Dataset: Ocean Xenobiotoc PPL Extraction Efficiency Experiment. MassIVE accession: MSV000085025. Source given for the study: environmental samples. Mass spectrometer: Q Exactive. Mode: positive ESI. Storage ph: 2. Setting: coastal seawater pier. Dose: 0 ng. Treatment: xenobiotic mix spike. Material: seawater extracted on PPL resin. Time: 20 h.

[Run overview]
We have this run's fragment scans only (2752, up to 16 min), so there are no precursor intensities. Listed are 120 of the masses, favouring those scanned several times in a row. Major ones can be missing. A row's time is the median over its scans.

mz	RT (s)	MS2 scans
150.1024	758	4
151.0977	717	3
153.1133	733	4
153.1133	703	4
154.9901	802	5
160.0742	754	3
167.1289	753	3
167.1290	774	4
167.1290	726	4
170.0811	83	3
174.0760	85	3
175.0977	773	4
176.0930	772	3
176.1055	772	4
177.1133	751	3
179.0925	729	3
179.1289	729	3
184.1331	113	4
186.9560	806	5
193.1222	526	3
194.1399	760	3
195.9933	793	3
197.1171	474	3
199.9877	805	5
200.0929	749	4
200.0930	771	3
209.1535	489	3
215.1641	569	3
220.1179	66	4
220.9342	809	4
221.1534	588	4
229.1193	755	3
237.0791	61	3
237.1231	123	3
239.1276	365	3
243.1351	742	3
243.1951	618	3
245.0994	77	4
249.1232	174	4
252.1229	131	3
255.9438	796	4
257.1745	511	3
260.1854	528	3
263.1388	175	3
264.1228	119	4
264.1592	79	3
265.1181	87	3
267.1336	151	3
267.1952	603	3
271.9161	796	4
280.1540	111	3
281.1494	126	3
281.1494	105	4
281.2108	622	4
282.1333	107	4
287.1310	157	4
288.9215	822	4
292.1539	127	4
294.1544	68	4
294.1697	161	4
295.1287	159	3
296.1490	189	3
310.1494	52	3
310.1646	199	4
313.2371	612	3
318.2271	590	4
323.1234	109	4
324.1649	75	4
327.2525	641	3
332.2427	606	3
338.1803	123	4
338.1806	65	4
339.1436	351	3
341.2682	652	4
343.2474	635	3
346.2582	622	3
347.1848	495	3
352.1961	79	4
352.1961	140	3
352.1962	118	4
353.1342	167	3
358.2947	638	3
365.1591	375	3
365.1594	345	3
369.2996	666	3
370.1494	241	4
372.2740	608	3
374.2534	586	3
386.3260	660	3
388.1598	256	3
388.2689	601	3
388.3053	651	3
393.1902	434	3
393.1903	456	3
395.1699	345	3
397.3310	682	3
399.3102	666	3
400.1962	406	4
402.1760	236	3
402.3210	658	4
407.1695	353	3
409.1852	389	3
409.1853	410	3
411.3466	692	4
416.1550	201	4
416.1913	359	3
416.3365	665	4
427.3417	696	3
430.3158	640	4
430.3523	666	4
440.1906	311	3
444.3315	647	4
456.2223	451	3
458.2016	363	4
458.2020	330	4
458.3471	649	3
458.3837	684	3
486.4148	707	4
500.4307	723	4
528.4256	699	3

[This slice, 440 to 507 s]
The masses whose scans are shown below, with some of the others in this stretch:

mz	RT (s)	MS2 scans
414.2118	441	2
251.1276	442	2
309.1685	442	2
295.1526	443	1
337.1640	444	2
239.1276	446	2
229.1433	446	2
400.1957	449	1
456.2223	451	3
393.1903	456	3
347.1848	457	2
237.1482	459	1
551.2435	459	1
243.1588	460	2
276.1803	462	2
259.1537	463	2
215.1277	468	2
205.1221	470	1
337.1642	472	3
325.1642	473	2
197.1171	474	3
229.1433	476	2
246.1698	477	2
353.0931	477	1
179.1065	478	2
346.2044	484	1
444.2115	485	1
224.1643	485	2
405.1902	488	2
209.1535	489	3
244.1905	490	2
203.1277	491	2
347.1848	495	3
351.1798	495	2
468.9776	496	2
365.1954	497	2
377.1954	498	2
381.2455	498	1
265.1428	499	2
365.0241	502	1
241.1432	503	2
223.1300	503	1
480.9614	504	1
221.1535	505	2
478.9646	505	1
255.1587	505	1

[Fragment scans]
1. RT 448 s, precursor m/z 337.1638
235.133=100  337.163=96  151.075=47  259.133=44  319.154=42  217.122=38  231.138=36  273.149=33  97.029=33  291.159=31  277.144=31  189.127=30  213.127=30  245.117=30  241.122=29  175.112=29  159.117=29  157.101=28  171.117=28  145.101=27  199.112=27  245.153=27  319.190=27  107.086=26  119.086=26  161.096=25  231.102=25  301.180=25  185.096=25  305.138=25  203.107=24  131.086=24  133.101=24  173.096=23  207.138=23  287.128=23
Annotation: Neutral losses: H2O to 319.154, CH2O2 to 291.159, C2H4O2 to 277.144, CH2O2 + H2O to 273.149. Small ions: 159.117 C12H15+, 157.101 C12H13+, 145.101 C11H13+, 131.086 C10H11+, 119.086 C9H11+, 107.086 C8H11+, 97.029 C5H5O2+.

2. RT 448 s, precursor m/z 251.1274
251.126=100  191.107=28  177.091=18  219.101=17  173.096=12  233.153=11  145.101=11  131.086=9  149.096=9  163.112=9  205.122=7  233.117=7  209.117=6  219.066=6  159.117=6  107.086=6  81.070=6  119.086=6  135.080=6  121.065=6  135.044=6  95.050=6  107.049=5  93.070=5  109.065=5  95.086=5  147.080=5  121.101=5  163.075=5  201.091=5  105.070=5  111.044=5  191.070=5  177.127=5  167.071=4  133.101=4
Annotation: Neutral losses: H2O to 233.117, CH4O to 219.101, CH2O2 to 205.122, C2H4O2 to 191.107. Small ions: 173.096 C12H13O+, 149.096 C10H13O+, 147.080 C10H11O+, 145.101 C11H13+, 131.086 C10H11+, 121.101 C9H13+, 121.065 C8H9O+, 119.086 C9H11+, 111.044 C6H7O2+, 109.065 C7H9O+, 107.086 C8H11+, 107.049 C7H7O+, 105.070 C8H9+, 95.086 C7H11+, 95.050 C6H7O+, 93.070 C7H9+, 81.070 C6H9+.

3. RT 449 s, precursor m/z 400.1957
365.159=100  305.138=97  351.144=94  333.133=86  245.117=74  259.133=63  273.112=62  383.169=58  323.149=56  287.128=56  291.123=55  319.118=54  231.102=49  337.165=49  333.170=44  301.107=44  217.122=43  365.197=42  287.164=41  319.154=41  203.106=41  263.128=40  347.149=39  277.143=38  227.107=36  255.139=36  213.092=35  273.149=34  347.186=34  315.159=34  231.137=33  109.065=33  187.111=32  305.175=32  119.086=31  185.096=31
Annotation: Ion C19H30NO8+, likely [M+NH4]+ of C19H26O8; structure open.
Assigned peaks: 351.144 C18H23O7+; 347.149 C19H23O6+ (2 H2O + NH3 lost); 337.165 C18H25O6+ (CH5NO2 lost); 333.133 C18H21O6+; 319.154 C18H23O5+; 319.118 C17H19O6+; 305.175 C18H25O4+ (CH5NO4 lost); 305.138 C17H21O5+; 301.107 C17H17O5+; 291.123 C16H19O5+; 287.164 C18H23O3+; 287.128 C17H19O4+; 277.143 C16H21O4+; 273.149 C17H21O3+; 273.112 C16H17O4+; 263.128 C15H19O4+; 255.139 C17H19O2+; 217.122 C14H17O2+; 213.092 C14H13O2+; 203.106 C13H15O2+; 187.111 C13H15O+; 185.096 C13H13O+; 119.086 C9H11+; 109.065 C7H9O+

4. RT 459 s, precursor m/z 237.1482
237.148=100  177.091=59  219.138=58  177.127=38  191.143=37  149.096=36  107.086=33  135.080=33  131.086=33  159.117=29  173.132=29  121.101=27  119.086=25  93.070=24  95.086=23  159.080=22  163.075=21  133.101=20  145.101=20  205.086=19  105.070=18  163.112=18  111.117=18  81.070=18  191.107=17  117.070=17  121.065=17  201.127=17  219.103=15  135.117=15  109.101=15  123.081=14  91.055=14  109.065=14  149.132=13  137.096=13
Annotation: Ion C14H21O3+, likely [M+H]+ of C14H20O3; structure open.
Chance of each structure for C14H20O3 [M+H]+: CC(=O)C=C(C)C12OOC(C=C1C)CC2(C)C: 9%; foedanolide, CCCCC1C(=O)C(C)=C(C)C12CCC(=O)O2: 4%; none of these: 87%
Assigned peaks: 237.148 C14H21O3+ (precursor); 219.138 C14H19O2+ (H2O lost); 201.127 C14H17O+ (2 H2O lost); 191.143 C13H19O+ (CH2O2 lost); 191.107 C12H15O2+ (C2H6O lost); 177.127 C12H17O+ (C2H4O2 lost); 177.091 C11H13O2+ (C3H8O lost); 173.132 C13H17+ (CH2O2 + H2O lost); 163.112 C11H15O+ (C3H6O2 lost); 163.075 C10H11O2+ (C4H10O lost); 159.117 C12H15+ (C2H6O3 lost); 159.080 C11H11O+; 149.132 C11H17+ (C3H4O3 lost); 149.096 C10H13O+ (C4H8O2 lost); 145.101 C11H13+ (C3H8O3 lost); 137.096 C9H13O+; 135.117 C10H15+; 135.080 C9H11O+; 131.086 C10H11+; 123.081 C8H11O+; 121.101 C9H13+; 121.065 C8H9O+; 119.086 C9H11+; 117.070 C9H9+; 111.117 C8H15+; 109.101 C8H13+; 109.065 C7H9O+; 107.086 C8H11+; 105.070 C8H9+; 95.086 C7H11+; 93.070 C7H9+; 91.055 C7H7+; 81.070 C6H9+

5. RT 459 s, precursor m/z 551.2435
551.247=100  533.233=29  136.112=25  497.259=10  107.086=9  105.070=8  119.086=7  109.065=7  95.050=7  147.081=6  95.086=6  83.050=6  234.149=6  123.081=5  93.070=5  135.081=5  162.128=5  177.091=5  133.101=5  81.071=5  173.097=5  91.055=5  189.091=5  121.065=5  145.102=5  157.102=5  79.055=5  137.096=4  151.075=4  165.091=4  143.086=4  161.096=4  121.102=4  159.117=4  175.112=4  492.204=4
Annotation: Small ions: 162.128 C11H16N+, 159.117 C12H15+, 157.102 C12H13+, 145.102 C11H13+, 143.086 C11H11+, 137.096 C9H13O+, 136.112 C9H14N+, 135.081 C9H11O+, 123.081 C8H11O+, 121.102 C9H13+, 121.065 C8H9O+, 119.086 C9H11+, 109.065 C7H9O+, 107.086 C8H11+, 105.070 C8H9+, 95.086 C7H11+, 95.050 C6H7O+, 93.070 C7H9+, 91.055 C7H7+, 83.050 C5H7O+, 81.071 C6H9+. Commonly read as 91.055 (benzyl or tropylium), though other structures fit. Candidate ion formulas, none certain: C29H41Cl2N2O4+, score 0.31.

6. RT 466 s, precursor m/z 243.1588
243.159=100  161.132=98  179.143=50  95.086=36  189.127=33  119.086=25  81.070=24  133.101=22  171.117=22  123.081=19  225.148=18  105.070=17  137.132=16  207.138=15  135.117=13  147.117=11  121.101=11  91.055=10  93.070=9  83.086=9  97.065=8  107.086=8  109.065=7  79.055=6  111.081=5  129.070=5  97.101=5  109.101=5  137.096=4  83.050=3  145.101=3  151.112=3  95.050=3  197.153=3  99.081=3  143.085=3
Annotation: Ion C13H23O4+, likely [M+H]+ of C13H22O4; structure open. Class: Fatty Acyls.
Assigned peaks: 243.159 C13H23O4+ (precursor); 225.148 C13H21O3+ (H2O lost); 207.138 C13H19O2+ (2 H2O lost); 189.127 C13H17O+ (3 H2O lost); 179.143 C12H19O+ (CH2O2 + H2O lost); 171.117 C13H15+; 161.132 C12H17+; 147.117 C11H15+; 137.132 C10H17+; 135.117 C10H15+; 129.070 C10H9+; 123.081 C8H11O+; 121.101 C9H13+; 119.086 C9H11+; 111.081 C7H11O+; 109.101 C8H13+; 109.065 C7H9O+; 107.086 C8H11+; 105.070 C8H9+; 97.101 C7H13+; 97.065 C6H9O+; 95.086 C7H11+; 93.070 C7H9+; 91.055 C7H7+; 83.086 C6H11+; 81.070 C6H9+; 79.055 C6H7+

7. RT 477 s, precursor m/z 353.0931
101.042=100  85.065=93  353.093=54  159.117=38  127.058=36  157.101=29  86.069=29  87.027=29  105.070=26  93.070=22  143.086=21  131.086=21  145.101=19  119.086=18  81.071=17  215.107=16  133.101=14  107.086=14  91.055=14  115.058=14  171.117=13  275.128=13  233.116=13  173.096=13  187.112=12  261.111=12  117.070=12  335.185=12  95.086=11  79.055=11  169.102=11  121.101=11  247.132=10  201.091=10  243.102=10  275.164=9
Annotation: Small ions: 173.096 C12H13O+, 169.102 C13H13+, 157.101 C12H13+, 145.101 C11H13+, 143.086 C11H11+, 131.086 C10H11+, 121.101 C9H13+, 119.086 C9H11+, 117.070 C9H9+, 107.086 C8H11+, 105.070 C8H9+, 95.086 C7H11+, 93.070 C7H9+, 91.055 C7H7+, 85.065 C5H9O+, 81.071 C6H9+, 79.055 C6H7+.

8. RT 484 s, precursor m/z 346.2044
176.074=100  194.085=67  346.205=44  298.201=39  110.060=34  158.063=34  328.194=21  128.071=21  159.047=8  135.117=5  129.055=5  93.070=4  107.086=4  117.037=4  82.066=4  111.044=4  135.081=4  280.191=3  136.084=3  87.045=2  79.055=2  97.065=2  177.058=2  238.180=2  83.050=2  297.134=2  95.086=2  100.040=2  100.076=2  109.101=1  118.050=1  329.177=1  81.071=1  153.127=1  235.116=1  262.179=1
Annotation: Tentative composition C17H32NO4S+.
Assigned peaks: 346.205 C17H32NO4S+ (precursor); 194.085 C7H16NO3S+; 176.074 C7H14NO2S+; 159.047 C7H11O2S+; 158.063 C7H12NOS+; 135.117 C10H15+; 129.055 C6H9O3+; 128.071 C6H10NO2+; 110.060 C6H8NO+

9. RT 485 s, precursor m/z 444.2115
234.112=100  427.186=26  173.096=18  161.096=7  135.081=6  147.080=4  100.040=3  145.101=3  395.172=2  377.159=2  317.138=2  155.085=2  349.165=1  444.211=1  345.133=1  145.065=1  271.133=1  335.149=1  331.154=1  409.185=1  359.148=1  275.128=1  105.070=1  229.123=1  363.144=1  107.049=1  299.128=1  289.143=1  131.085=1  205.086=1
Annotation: Likely CC(C)(c1ccc(OCC2CNC(=O)O2)cc1)c1ccc(OCC2CNC(=O)O2)cc1 (C23H26N2O6, [M+NH4]+).
Chance of each structure for C23H26N2O6 [M+NH4]+: CC(C)(c1ccc(OCC2CNC(=O)O2)cc1)c1ccc(OCC2CNC(=O)O2)cc1: 73%; none of these: 27%
Assigned peaks: 444.211 C23H30N3O6+ (precursor); 427.186 C23H27N2O6+ (NH3 lost); 234.112 C13H16NO3+ (piece *C(C)(C)c1ccc(OCC2CNC(=O)O2)cc1); 173.096 C12H13O+; 161.096 C11H13O+; 135.081 C9H11O+

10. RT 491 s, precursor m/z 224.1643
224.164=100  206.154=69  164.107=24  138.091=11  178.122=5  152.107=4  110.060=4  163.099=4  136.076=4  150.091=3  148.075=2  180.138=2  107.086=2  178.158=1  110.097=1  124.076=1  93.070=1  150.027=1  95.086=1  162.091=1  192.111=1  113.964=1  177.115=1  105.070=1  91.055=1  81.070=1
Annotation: Ion C13H22NO2+, likely [M+H]+ of C13H21NO2; structure open.
Assigned peaks: 224.164 C13H22NO2+ (precursor); 206.154 C13H20NO+ (H2O lost); 178.122 C11H16NO+ (C2H6O lost); 164.107 C10H14NO+ (C3H8O lost); 152.107 C9H14NO+ (C4H8O lost); 150.091 C9H12NO+ (C4H10O lost); 138.091 C8H12NO+ (C5H10O lost); 136.076 C8H10NO+ (C5H12O lost); 110.060 C6H8NO+

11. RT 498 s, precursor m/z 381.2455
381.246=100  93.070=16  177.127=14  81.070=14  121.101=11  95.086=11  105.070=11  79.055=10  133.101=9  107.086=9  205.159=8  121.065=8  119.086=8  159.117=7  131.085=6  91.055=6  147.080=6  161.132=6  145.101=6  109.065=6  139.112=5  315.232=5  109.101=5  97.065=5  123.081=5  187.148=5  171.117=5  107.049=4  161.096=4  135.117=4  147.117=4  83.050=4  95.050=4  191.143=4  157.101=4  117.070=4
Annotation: Small ions: 157.101 C12H13+, 147.080 C10H11O+, 139.112 C9H15O+, 135.117 C10H15+, 131.085 C10H11+, 123.081 C8H11O+, 121.101 C9H13+, 121.065 C8H9O+, 119.086 C9H11+, 117.070 C9H9+, 109.101 C8H13+, 109.065 C7H9O+, 107.086 C8H11+, 107.049 C7H7O+, 105.070 C8H9+, 97.065 C6H9O+, 95.086 C7H11+, 95.050 C6H7O+, 93.070 C7H9+, 91.055 C7H7+, 83.050 C5H7O+, 81.070 C6H9+, 79.055 C6H7+. Commonly read as 91.055 (benzyl or tropylium), though other structures fit.

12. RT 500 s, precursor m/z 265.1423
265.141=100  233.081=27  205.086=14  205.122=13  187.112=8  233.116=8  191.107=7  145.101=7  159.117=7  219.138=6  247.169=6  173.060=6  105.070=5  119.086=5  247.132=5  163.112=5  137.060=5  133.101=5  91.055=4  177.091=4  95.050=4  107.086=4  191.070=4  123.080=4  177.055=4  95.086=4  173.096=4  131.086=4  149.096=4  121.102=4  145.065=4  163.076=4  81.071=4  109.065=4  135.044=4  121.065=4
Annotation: Neutral losses: CH4O to 233.116, CH2O2 to 219.138, C2H4O2 to 205.122, C6H10O4 to 119.086. Small ions: 145.101 C11H13+, 131.086 C10H11+, 123.080 C8H11O+, 121.102 C9H13+, 121.065 C8H9O+, 119.086 C9H11+, 109.065 C7H9O+, 107.086 C8H11+, 105.070 C8H9+, 95.086 C7H11+, 95.050 C6H7O+, 91.055 C7H7+, 81.071 C6H9+. Commonly read as 91.055 (benzyl or tropylium), though other structures fit.

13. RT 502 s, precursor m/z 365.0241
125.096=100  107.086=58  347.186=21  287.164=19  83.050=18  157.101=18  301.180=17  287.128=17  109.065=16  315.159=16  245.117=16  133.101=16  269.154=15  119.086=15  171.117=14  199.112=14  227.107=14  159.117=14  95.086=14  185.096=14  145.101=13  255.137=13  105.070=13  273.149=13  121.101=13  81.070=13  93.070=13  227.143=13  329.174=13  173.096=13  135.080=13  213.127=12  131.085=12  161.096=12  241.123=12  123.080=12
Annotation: Small ions: 161.096 C11H13O+, 159.117 C12H15+, 157.101 C12H13+, 135.080 C9H11O+, 131.085 C10H11+, 125.096 C8H13O+, 123.080 C8H11O+, 121.101 C9H13+, 119.086 C9H11+, 109.065 C7H9O+, 107.086 C8H11+, 105.070 C8H9+, 95.086 C7H11+, 93.070 C7H9+, 83.050 C5H7O+, 81.070 C6H9+.

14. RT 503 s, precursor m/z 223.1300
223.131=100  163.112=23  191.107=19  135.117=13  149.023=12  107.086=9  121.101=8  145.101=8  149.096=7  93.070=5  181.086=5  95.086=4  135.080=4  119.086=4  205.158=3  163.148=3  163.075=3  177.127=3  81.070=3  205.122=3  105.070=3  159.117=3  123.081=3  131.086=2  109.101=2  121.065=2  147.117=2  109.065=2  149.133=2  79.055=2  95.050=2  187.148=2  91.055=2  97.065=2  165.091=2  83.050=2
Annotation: Tentative composition C11H20NaO3+. A better scan would help confirm this.
Assigned peaks: 223.131 C11H20NaO3+ (precursor); 163.112 C11H15O+; 149.133 C11H17+; 149.096 C10H13O+; 147.117 C11H15+; 145.101 C11H13+; 135.117 C10H15+; 135.080 C9H11O+; 131.086 C10H11+; 123.081 C8H11O+; 121.101 C9H13+; 121.065 C8H9O+; 119.086 C9H11+; 109.101 C8H13+; 109.065 C7H9O+; 107.086 C8H11+; 105.070 C8H9+; 97.065 C6H9O+; 95.086 C7H11+; 95.050 C6H7O+; 93.070 C7H9+; 91.055 C7H7+; 83.050 C5H7O+; 81.070 C6H9+; 79.055 C6H7+

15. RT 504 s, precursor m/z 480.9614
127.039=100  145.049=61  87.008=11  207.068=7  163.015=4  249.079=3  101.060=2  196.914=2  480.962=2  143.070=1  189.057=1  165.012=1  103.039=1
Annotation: Small ions: 127.039 C6H7O3+, 87.008 C3H3O3+.

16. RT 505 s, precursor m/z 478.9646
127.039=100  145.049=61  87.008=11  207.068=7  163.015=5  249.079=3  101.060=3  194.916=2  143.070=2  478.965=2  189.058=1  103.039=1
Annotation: Small ions: 127.039 C6H7O3+, 87.008 C3H3O3+.

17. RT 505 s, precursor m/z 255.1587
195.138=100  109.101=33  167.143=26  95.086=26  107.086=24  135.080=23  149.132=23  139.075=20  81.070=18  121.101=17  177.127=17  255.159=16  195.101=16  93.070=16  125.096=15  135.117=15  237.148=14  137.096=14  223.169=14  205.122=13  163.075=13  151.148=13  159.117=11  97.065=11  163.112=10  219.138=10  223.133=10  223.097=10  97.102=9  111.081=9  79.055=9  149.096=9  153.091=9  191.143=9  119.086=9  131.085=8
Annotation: Ion C14H23O4+, likely [M+H]+ of C14H22O4; structure open.
Assigned peaks: 255.159 C14H23O4+ (precursor); 237.148 C14H21O3+ (H2O lost); 223.133 C13H19O3+ (CH4O lost); 219.138 C14H19O2+ (2 H2O lost); 205.122 C13H17O2+; 195.138 C12H19O2+ (C2H4O2 lost); 195.101 C11H15O3+ (C3H8O lost); 191.143 C13H19O+ (CH2O2 + H2O lost); 177.127 C12H17O+ (C2H6O3 lost); 167.143 C11H19O+ (C3H4O3 lost); 163.112 C11H15O+ (C3H8O3 lost); 159.117 C12H15+; 153.091 C9H13O2+; 151.148 C11H19+; 149.132 C11H17+; 149.096 C10H13O+; 139.075 C8H11O2+; 137.096 C9H13O+; 135.117 C10H15+; 135.080 C9H11O+; 131.085 C10H11+; 125.096 C8H13O+; 121.101 C9H13+; 119.086 C9H11+; 111.081 C7H11O+; 109.101 C8H13+; 107.086 C8H11+; 97.102 C7H13+; 97.065 C6H9O+; 95.086 C7H11+; 93.070 C7H9+; 81.070 C6H9+; 79.055 C6H7+

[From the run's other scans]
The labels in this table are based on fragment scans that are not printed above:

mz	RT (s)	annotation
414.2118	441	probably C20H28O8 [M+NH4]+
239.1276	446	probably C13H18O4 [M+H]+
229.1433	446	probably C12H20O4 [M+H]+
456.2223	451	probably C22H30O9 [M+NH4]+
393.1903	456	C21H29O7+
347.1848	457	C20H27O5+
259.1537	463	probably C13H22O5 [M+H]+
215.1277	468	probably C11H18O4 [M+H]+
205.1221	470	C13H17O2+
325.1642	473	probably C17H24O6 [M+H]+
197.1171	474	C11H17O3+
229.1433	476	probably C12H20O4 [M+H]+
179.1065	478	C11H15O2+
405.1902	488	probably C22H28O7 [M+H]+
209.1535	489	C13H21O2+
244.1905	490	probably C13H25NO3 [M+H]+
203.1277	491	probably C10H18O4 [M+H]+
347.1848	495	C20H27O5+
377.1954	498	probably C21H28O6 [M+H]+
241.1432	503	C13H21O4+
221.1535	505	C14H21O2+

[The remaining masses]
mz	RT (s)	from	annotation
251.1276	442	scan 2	no label
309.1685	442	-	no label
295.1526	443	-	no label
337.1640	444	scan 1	no label
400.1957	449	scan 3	probably C19H26O8 [M+NH4]+
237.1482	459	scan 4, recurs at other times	probably C14H20O3 [M+H]+ (perhaps background, or a peak's tail)
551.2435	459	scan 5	no label
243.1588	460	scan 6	probably C13H22O4 [M+H]+
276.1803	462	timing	probably [M+NH4]+ of the molecule that gives 259.1537 (C13H22O5)
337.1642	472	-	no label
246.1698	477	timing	probably [M+NH4]+ of the molecule that gives 229.1433 (C12H20O4)
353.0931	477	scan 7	no label
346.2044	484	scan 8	tentatively C17H32NO4S+
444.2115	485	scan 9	likely CC(C)(c1ccc(OCC2CNC(=O)O2)cc1)c1ccc(OCC2CNC(=O)O2)cc1, C23H26N2O6 [M+NH4]+, usually a lab contaminant
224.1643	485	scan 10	probably C13H21NO2 [M+H]+
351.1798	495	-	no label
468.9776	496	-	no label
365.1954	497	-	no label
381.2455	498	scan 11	no label
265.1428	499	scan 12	no label
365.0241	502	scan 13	no label
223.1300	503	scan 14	tentatively C11H20NaO3+
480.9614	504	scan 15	no label
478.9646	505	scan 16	no label
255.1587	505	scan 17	probably C14H22O4 [M+H]+

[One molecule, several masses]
- At 463 s, 2 masses probably come from one molecule, C13H22O5: 259.1537 [M+H]+ and 276.1803 [M+NH4]+.
- At 476 s, 2 masses probably come from one molecule, C12H20O4: 229.1433 [M+H]+ and 246.1698 [M+NH4]+.